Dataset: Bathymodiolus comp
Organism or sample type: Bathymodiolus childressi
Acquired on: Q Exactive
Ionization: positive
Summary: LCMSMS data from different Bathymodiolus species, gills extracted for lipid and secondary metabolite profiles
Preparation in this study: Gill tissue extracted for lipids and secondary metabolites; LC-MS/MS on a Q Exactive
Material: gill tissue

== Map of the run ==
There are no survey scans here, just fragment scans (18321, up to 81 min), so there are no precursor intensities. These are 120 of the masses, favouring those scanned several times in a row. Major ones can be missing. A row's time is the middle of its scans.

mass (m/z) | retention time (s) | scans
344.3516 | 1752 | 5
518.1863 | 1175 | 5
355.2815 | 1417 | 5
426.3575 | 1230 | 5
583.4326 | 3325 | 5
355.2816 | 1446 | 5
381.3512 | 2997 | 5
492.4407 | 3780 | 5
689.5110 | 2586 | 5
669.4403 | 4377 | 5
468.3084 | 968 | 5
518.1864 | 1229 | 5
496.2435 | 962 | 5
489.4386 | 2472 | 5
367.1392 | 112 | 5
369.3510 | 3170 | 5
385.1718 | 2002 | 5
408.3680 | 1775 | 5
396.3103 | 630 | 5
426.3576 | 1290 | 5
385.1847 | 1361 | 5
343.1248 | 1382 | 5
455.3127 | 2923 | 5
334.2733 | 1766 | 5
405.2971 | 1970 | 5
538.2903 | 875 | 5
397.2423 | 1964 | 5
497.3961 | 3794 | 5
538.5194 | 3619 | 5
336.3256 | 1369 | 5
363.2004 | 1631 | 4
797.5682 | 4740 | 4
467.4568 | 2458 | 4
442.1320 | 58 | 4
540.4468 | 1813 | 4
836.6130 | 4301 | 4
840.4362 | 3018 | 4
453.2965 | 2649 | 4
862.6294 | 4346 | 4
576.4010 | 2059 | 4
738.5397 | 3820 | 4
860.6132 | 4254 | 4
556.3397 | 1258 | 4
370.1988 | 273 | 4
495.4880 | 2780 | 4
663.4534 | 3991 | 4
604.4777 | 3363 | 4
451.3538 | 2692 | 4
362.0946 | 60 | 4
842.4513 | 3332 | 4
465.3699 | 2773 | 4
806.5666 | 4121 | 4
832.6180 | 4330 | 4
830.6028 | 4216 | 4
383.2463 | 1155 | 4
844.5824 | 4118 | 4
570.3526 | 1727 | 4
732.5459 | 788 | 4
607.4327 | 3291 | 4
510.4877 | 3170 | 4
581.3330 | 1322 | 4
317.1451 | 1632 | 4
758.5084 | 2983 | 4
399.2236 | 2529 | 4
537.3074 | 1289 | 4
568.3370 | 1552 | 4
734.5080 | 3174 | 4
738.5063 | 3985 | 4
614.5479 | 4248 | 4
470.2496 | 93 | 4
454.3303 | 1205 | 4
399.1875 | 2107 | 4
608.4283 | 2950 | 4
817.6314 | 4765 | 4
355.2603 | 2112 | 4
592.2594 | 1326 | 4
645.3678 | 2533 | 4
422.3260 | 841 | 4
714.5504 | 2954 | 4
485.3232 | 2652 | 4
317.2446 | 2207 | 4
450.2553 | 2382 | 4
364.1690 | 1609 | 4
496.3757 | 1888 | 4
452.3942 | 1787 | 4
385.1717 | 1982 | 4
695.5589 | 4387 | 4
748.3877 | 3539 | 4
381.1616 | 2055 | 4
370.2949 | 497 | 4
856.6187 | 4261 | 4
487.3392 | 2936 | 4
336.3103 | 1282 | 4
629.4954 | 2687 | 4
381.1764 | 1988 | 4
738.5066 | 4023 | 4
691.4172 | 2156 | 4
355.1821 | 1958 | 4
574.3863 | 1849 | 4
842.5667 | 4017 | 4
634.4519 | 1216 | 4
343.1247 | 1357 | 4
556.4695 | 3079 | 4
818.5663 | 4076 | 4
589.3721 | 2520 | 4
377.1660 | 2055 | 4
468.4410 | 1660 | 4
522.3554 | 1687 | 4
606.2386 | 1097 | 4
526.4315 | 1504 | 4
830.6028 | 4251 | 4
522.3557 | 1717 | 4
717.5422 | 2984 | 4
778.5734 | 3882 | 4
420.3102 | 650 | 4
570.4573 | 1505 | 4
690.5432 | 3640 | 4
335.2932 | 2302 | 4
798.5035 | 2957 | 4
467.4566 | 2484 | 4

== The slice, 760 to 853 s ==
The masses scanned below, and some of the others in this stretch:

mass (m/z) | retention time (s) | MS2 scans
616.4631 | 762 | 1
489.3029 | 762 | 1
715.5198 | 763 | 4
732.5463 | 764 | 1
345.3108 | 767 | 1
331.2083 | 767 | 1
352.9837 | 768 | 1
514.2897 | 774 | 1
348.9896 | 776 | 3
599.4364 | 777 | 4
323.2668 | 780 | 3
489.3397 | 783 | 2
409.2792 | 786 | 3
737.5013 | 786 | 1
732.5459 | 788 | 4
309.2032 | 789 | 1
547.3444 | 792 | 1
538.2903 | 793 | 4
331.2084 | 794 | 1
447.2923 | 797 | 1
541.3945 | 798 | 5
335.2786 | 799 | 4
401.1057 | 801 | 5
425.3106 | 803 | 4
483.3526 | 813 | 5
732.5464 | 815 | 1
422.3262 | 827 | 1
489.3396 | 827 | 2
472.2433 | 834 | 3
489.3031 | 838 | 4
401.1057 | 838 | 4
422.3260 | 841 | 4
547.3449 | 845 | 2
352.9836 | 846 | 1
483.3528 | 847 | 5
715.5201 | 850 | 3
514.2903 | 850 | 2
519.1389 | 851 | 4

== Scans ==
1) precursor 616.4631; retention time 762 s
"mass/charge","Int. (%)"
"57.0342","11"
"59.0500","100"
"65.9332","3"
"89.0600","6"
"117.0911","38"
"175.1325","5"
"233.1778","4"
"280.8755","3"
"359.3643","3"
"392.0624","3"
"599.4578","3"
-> Tentatively PPG (10), CC(O)COC(C)COC(C)COC(C)COC(C)COC(C)COC(C)COC(C)COC(C)COC(C)CO (C30H62O11, [M+NH4]+).
Assigned peaks: 175.1325 C9H19O3+; 117.0911 C6H13O2+; 89.0600 C4H9O2+; 59.0500 C3H7O+; 57.0342 C3H5O+
Structure candidates for C30H62O11 [M+NH4]+, most likely first: PPG (10), CC(O)COC(C)COC(C)COC(C)COC(C)COC(C)COC(C)COC(C)COC(C)COC(C)CO 58%; CC(O)COC(C)COC(C)COC(C)COC(C)COCC(C)OCC(C)OCC(C)OCC(C)OCC(C)O 6%; something else 36%

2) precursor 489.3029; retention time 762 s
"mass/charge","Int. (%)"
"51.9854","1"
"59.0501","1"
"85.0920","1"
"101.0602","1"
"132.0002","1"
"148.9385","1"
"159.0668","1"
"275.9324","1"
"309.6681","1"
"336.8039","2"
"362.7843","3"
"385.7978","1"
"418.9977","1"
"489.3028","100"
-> Ion formula C23H46NaO9+; adduct and structure open. This ion alone may not settle the call.

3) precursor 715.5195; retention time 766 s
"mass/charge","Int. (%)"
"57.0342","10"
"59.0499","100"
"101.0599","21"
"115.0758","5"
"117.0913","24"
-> [M+H]+ of C36H74O13, probably PPG (12), CC(O)COC(C)COC(C)COC(C)COC(C)COC(C)COC(C)COC(C)COC(C)COC(C)COC(C)COC(C)CO.
Assigned peaks: 117.0913 C6H13O2+; 115.0758 C6H11O2+; 101.0599 C5H9O2+; 59.0499 C3H7O+; 57.0342 C3H5O+
Structure candidates for C36H74O13 [M+H]+, most likely first: PPG (12), CC(O)COC(C)COC(C)COC(C)COC(C)COC(C)COC(C)COC(C)COC(C)COC(C)COC(C)COC(C)CO 89%; something else 11%

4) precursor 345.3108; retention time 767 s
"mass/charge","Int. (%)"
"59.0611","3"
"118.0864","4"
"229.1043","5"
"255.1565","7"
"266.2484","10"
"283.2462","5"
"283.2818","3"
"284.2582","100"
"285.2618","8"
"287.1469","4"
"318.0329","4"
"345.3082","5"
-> Formula candidates: C19H41N2O3+ 0.47.

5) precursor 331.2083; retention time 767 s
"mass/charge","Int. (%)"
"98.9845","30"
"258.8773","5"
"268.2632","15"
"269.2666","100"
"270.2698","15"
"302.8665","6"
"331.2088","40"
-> Ion formula C15H32NaO6+; adduct and structure open. This ion alone may not settle the call. Much of the strong signal is not assigned to this ion.

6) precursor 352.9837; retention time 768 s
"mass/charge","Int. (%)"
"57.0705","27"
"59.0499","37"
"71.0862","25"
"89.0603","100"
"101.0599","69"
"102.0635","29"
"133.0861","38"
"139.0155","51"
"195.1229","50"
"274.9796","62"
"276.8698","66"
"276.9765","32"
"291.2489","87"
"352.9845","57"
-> By mass alone: 133.0861 C6H13O3+, 101.0599 C5H9O2+, 89.0603 C4H9O2+, 71.0862 C5H11+, 59.0499 C3H7O+, 57.0705 C4H9+.

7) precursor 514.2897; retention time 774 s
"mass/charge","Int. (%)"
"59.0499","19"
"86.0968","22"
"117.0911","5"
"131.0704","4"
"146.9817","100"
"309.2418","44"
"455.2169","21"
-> Likely the lipid LPC 16:2 (C24H46NO7P, [M+Na]+).
Assigned peaks: 455.2169 C21H37NaO7P+; 309.2418 C17H34NaO3+; 146.9817 C2H5NaO4P+; 131.0704 C6H11O3+; 117.0911 C6H13O2+; 86.0968 C5H12N+; 59.0499 C3H7O+

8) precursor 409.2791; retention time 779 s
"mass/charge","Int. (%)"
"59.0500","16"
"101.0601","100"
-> By mass alone: 101.0601 C5H9O2+. Formula candidates: C20H41O8+ 0.49.

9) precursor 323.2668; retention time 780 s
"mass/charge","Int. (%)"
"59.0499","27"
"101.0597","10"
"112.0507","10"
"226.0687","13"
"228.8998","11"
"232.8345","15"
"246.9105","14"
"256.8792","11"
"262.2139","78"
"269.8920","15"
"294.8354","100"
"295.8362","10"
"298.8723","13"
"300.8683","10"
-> Best ion formula, uncertain: C17H36N2NaO2+. Much of the strong signal is not assigned to this ion.

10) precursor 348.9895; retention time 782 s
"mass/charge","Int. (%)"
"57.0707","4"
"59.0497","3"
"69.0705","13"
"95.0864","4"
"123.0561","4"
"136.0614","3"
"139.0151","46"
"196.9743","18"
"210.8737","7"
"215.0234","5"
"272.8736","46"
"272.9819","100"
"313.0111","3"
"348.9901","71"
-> [M+Na]+ of C9H18Cl3O4P; probably Tris(1-chloro-2-propyl)phosphate, CC(CCl)OP(=O)(OC(C)CCl)OC(C)CCl or a near isomer.
Assigned peaks: 348.9901 precursor; 272.9819 C6H13Cl2NaO4P+; 95.0864 C7H11+; 69.0705 C5H9+; 57.0707 C4H9+
Structure candidates for C9H18Cl3O4P [M+Na]+, most likely first: Tris(1-chloro-2-propyl)phosphate, CC(CCl)OP(=O)(OC(C)CCl)OC(C)CCl 47%; Tris(3-chloropropyl) phosphate, O=P(OCCCCl)(OCCCCl)OCCCCl 9%; Tris(2-chloropropyl) phosphate, CC(Cl)COP(=O)(OCC(C)Cl)OCC(C)Cl 6%; bis(1-chloropropan-2-yl) 2-chloropropyl phosphate, CC(Cl)COP(=O)(OC(C)CCl)OC(C)CCl 5%; something else 33%

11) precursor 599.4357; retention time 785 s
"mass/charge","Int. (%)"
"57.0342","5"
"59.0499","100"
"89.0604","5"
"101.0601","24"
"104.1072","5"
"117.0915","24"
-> [M+H]+ of C30H62O11; a weak lead is CC(O)COC(C)COC(C)COC(C)COC(C)COCC(C)OCC(C)OCC(C)OCC(C)OCC(C)O or something close to it. Likely class: Organooxygen compounds.
Assigned peaks: 117.0915 C6H13O2+; 101.0601 C5H9O2+; 89.0604 C4H9O2+; 59.0499 C3H7O+; 57.0342 C3H5O+

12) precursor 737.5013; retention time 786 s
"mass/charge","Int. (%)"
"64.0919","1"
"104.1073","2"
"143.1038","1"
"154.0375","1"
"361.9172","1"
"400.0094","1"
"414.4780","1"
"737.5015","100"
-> Ion formula C36H74NaO13+; adduct and structure open. This ion alone may not settle the call.

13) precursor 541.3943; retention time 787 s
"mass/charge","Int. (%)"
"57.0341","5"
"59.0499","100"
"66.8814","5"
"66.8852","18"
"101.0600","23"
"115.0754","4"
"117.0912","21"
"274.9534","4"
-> [M+H]+ of C27H56O10, probably PPG (9), CC(O)COC(C)COC(C)COC(C)COC(C)COC(C)COC(C)COC(C)COC(C)CO.
Assigned peaks: 117.0912 C6H13O2+; 101.0600 C5H9O2+; 59.0499 C3H7O+; 57.0341 C3H5O+
Structure candidates for C27H56O10 [M+H]+, most likely first: PPG (9), CC(O)COC(C)COC(C)COC(C)COC(C)COC(C)COC(C)COC(C)COC(C)CO 70%; something else 30%

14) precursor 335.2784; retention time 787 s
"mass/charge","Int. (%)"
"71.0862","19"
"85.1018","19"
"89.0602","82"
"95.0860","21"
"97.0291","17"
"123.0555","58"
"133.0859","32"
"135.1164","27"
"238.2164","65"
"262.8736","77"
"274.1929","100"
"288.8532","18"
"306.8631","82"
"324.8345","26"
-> Best ion formula, uncertain: C18H39O5+. Much of the strong signal is not assigned to this ion.

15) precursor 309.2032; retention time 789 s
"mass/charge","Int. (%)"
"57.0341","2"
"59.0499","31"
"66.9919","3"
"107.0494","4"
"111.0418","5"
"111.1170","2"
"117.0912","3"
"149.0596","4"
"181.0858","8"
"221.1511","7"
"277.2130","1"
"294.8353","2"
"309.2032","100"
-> Tentatively 2,2,4-Trimethyl-1,3-pentadienol diisobutyrate, CC(C)C(=O)OCC(C)(C)C(OC(=O)C(C)C)C(C)C (C16H30O4, [M+Na]+).
Assigned peaks: 309.2032 precursor; 221.1511 C12H22NaO2+; 117.0912 C6H13O2+; 111.1170 C8H15+; 111.0418 C4H8NaO2+; 107.0494 C7H7O+; 59.0499 C3H7O+; 57.0341 C3H5O+
Structure candidates for C16H30O4 [M+Na]+, most likely first: 2,2,4-Trimethyl-1,3-pentadienol diisobutyrate, CC(C)C(=O)OCC(C)(C)C(OC(=O)C(C)C)C(C)C 51%; something else 49%

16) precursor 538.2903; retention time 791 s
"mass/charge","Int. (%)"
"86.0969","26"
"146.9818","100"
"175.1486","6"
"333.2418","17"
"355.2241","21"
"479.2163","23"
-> C26H46NNaO7P+; most likely C26H46NO7P as [M+Na]+. No structure assigned.
Assigned peaks: 333.2418 C19H34NaO3+; 175.1486 C13H19+; 146.9818 C2H5NaO4P+; 86.0969 C5H12N+

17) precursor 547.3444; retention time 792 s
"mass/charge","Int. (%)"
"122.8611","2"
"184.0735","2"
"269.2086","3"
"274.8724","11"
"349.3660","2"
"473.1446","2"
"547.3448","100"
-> Best ion formula, uncertain: C26H52NaO10+. This ion alone may not settle the call.

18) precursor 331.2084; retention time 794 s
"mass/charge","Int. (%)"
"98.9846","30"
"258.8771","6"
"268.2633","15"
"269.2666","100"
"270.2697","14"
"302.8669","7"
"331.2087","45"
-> Ion formula C15H32NaO6+; adduct and structure open. This ion alone may not settle the call. Much of the strong signal is not assigned to this ion.

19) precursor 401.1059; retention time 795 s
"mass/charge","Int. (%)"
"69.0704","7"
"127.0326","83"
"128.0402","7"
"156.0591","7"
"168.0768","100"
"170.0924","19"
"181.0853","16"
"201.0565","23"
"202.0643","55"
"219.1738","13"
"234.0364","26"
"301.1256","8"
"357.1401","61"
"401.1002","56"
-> Best ion formula, uncertain: C14H21N6O4S2+.
Assigned peaks: 234.0364 C7H12N3O2S2+; 219.1738 C13H21N3+•; 202.0643 C7H12N3O2S+; 181.0853 C8H11N3O2+•; 170.0924 C7H12N3O2+; 168.0768 C7H10N3O2+; 156.0591 C6H10N3S+; 127.0326 C5H7N2S+; 69.0704 C5H9+
Structure candidates for C14H20N6O4S2 [M+H]+, most likely first: ovothiol A disulfide, Cn1cnc(SSc2ncn(C)c2CC(N)C(=O)O)c1CC(N)C(=O)O 45%; something else 55%

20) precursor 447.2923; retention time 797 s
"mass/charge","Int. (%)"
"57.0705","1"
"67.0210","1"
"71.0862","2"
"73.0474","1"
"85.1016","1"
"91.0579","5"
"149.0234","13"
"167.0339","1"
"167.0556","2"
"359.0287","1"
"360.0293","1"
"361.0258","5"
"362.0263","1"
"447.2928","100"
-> Ion formula C21H44NaO8+; adduct and structure open. This ion alone may not settle the call.

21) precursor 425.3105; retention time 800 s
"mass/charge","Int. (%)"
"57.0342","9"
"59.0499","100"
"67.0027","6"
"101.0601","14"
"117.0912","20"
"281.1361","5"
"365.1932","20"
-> [M+H]+ of C21H44O8, probably PPG (7), CC(O)COC(C)COC(C)COC(C)COC(C)COC(C)COC(C)CO.
Assigned peaks: 117.0912 C6H13O2+; 101.0601 C5H9O2+; 59.0499 C3H7O+; 57.0342 C3H5O+
Structure candidates for C21H44O8 [M+H]+, most likely first: PPG (7), CC(O)COC(C)COC(C)COC(C)COC(C)COC(C)COC(C)CO 71%; something else 29%

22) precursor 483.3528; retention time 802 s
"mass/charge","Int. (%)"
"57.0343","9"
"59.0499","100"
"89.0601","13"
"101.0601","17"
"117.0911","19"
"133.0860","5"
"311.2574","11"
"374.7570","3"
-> Tentatively PPG (8), CC(O)COC(C)COC(C)COC(C)COC(C)COC(C)COC(C)COC(C)CO (C24H50O9, [M+H]+).
Assigned peaks: 133.0860 C6H13O3+; 117.0911 C6H13O2+; 101.0601 C5H9O2+; 89.0601 C4H9O2+; 59.0499 C3H7O+; 57.0343 C3H5O+
Structure candidates for C24H50O9 [M+H]+, most likely first: PPG (8), CC(O)COC(C)COC(C)COC(C)COC(C)COC(C)COC(C)COC(C)CO 57%; something else 43%

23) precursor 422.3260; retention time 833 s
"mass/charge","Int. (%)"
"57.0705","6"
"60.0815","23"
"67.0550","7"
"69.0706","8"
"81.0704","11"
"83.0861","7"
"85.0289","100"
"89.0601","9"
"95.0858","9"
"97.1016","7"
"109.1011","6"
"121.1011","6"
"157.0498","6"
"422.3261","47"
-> Ion formula C25H44NO4+; adduct and structure open.
Assigned peaks: 422.3261 precursor; 157.0498 C7H9O4+; 121.1011 C9H13+; 109.1011 C8H13+; 97.1016 C7H13+; 95.0858 C7H11+; 85.0289 C4H5O2+; 83.0861 C6H11+; 81.0704 C6H9+; 69.0706 C5H9+; 67.0550 C5H7+; 60.0815 C3H10N+; 57.0705 C4H9+

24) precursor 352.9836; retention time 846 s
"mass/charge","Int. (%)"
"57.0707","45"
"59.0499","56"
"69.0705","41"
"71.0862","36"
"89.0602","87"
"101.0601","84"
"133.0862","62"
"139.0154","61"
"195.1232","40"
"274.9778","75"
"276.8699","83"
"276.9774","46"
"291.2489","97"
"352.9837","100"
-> By mass alone: 133.0862 C6H13O3+, 101.0601 C5H9O2+, 89.0602 C4H9O2+, 71.0862 C5H11+, 69.0705 C5H9+, 59.0499 C3H7O+.

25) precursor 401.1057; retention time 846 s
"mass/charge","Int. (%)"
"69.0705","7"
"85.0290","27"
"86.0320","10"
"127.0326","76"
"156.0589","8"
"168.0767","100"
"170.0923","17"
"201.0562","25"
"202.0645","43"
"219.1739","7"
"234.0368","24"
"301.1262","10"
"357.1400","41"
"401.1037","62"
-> Best ion formula, uncertain: C14H21N6O4S2+.
Assigned peaks: 401.1037 precursor; 301.1262 C11H21N6S2+; 234.0368 C7H12N3O2S2+; 202.0645 C7H12N3O2S+; 170.0923 C7H12N3O2+; 168.0767 C7H10N3O2+; 156.0589 C6H10N3S+; 127.0326 C5H7N2S+; 85.0290 C4H5O2+; 69.0705 C5H9+
Structure candidates for C14H20N6O4S2 [M+H]+, most likely first: ovothiol A disulfide, Cn1cnc(SSc2ncn(C)c2CC(N)C(=O)O)c1CC(N)C(=O)O 45%; something else 55%

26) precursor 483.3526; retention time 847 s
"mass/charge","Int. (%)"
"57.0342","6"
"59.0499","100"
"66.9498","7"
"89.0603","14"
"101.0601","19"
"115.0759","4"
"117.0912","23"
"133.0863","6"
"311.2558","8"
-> Tentatively PPG (8), CC(O)COC(C)COC(C)COC(C)COC(C)COC(C)COC(C)COC(C)CO (C24H50O9, [M+H]+). Likely class: Organooxygen compounds.
Assigned peaks: 133.0863 C6H13O3+; 117.0912 C6H13O2+; 101.0601 C5H9O2+; 89.0603 C4H9O2+; 59.0499 C3H7O+; 57.0342 C3H5O+
Structure candidates for C24H50O9 [M+H]+, most likely first: PPG (8), CC(O)COC(C)COC(C)COC(C)COC(C)COC(C)COC(C)COC(C)CO 57%; something else 43%

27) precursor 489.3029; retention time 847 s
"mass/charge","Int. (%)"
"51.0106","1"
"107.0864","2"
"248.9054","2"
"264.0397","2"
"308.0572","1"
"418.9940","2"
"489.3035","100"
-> Ion formula C23H46NaO9+; adduct and structure open. This ion alone may not settle the call.

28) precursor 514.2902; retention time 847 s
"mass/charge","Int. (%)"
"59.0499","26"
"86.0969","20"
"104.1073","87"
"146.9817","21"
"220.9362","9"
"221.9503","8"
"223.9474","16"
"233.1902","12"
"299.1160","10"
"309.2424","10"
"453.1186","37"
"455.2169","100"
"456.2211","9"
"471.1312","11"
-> C24H46NNaO7P+; most likely C24H46NO7P as [M+Na]+. No structure assigned. Likely class: Glycerophospholipids.
Assigned peaks: 455.2169 C21H37NaO7P+; 309.2424 C19H33O3+; 233.1902 C16H25O+; 146.9817 C2H5NaO4P+; 104.1073 C5H14NO+; 86.0969 C5H12N+; 59.0499 C3H7O+

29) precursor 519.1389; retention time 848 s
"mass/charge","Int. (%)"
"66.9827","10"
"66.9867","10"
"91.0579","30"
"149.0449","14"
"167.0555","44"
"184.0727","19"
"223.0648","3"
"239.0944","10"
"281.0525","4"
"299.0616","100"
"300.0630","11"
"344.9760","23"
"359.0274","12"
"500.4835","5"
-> Likely siloxane background ion.

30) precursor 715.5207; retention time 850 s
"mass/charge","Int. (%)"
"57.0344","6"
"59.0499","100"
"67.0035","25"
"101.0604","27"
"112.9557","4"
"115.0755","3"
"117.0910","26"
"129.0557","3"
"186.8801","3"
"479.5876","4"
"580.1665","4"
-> [M+H]+ of C36H74O13, probably PPG (12), CC(O)COC(C)COC(C)COC(C)COC(C)COC(C)COC(C)COC(C)COC(C)COC(C)COC(C)COC(C)CO.
Assigned peaks: 117.0910 C6H13O2+; 101.0604 C5H9O2+; 59.0499 C3H7O+; 57.0344 C3H5O+
Structure candidates for C36H74O13 [M+H]+, most likely first: PPG (12), CC(O)COC(C)COC(C)COC(C)COC(C)COC(C)COC(C)COC(C)COC(C)COC(C)COC(C)COC(C)CO 88%; something else 12%

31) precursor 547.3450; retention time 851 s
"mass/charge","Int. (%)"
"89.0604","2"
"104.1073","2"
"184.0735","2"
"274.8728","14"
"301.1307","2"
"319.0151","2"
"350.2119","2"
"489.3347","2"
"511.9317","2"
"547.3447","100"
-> Best ion formula, uncertain: C26H52NaO10+. This ion alone may not settle the call.

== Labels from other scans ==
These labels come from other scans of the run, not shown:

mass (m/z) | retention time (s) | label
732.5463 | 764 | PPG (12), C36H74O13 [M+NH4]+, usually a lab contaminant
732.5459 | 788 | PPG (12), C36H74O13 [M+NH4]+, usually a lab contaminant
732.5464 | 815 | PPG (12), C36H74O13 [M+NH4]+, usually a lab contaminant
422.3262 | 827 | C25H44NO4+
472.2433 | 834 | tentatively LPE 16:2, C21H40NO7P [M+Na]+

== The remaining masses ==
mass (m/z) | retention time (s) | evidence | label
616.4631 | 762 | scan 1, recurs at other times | tentatively PPG (10), C30H62O11 [M+NH4]+, usually a lab contaminant (perhaps background, or a peak's tail)
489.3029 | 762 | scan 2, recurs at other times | probably C23H46NaO9+ (perhaps background, or a peak's tail)
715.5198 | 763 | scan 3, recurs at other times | likely PPG (12), C36H74O13 [M+H]+, usually a lab contaminant (perhaps background, or a peak's tail)
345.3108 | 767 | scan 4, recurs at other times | unassigned (perhaps background, or a peak's tail)
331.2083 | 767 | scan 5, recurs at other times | probably C15H32NaO6+ (the spectrum may be mixed) (perhaps background, or a peak's tail)
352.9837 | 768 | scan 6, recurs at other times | unassigned (perhaps background, or a peak's tail)
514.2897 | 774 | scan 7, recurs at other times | likely LPC 16:2, C24H46NO7P [M+Na]+ (perhaps background, or a peak's tail)
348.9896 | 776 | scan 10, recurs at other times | likely Tris(1-chloro-2-propyl)phosphate or an isomer, C9H18Cl3O4P [M+Na]+, usually a lab contaminant (perhaps background, or a peak's tail)
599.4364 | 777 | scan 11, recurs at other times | tentatively CC(O)COC(C)COC(C)COC(C)COC(C)COCC(C)OCC(C)OCC(C)OCC(C)OCC(C)O or an isomer, C30H62O11 [M+H]+, usually a lab contaminant (perhaps background, or a peak's tail)
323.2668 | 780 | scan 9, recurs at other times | tentatively C17H36N2NaO2+ (the spectrum may be mixed) (perhaps background, or a peak's tail)
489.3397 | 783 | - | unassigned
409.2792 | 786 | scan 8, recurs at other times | unassigned (perhaps background, or a peak's tail)
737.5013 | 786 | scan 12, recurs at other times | probably C36H74NaO13+ (perhaps background, or a peak's tail)
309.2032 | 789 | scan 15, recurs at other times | tentatively 2,2,4-Trimethyl-1,3-pentadienol diisobutyrate, C16H30O4 [M+Na]+, usually a lab contaminant (perhaps background, or a peak's tail)
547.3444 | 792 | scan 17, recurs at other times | tentatively C26H52NaO10+ (perhaps background, or a peak's tail)
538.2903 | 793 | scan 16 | probably C26H46NO7P [M+Na]+
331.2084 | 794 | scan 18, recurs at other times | probably C15H32NaO6+ (the spectrum may be mixed) (perhaps background, or a peak's tail)
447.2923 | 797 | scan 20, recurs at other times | probably C21H44NaO8+ (perhaps background, or a peak's tail)
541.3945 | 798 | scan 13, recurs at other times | likely PPG (9), C27H56O10 [M+H]+, usually a lab contaminant (perhaps background, or a peak's tail)
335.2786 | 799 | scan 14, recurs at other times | tentatively C18H39O5+ (the spectrum may be mixed) (perhaps background, or a peak's tail)
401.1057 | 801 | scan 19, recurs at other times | tentatively C14H21N6O4S2+ (perhaps background, or a peak's tail)
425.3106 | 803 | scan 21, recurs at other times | likely PPG (7), C21H44O8 [M+H]+, usually a lab contaminant (perhaps background, or a peak's tail)
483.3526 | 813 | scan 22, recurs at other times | tentatively PPG (8), C24H50O9 [M+H]+, usually a lab contaminant (perhaps background, or a peak's tail)
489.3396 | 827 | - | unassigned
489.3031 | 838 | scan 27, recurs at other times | probably C23H46NaO9+ (perhaps background, or a peak's tail)
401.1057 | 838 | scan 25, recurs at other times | tentatively C14H21N6O4S2+ (perhaps background, or a peak's tail)
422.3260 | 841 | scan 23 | C25H44NO4+
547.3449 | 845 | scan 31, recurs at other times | tentatively C26H52NaO10+ (perhaps background, or a peak's tail)
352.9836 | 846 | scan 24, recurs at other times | unassigned (perhaps background, or a peak's tail)
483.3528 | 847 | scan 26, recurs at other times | tentatively PPG (8), C24H50O9 [M+H]+, usually a lab contaminant (perhaps background, or a peak's tail)
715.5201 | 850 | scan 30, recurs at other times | likely PPG (12), C36H74O13 [M+H]+, usually a lab contaminant (perhaps background, or a peak's tail)
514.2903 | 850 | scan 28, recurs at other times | probably C24H46NO7P [M+Na]+ (perhaps background, or a peak's tail)
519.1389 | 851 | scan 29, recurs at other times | probably a siloxane background ion (perhaps background, or a peak's tail)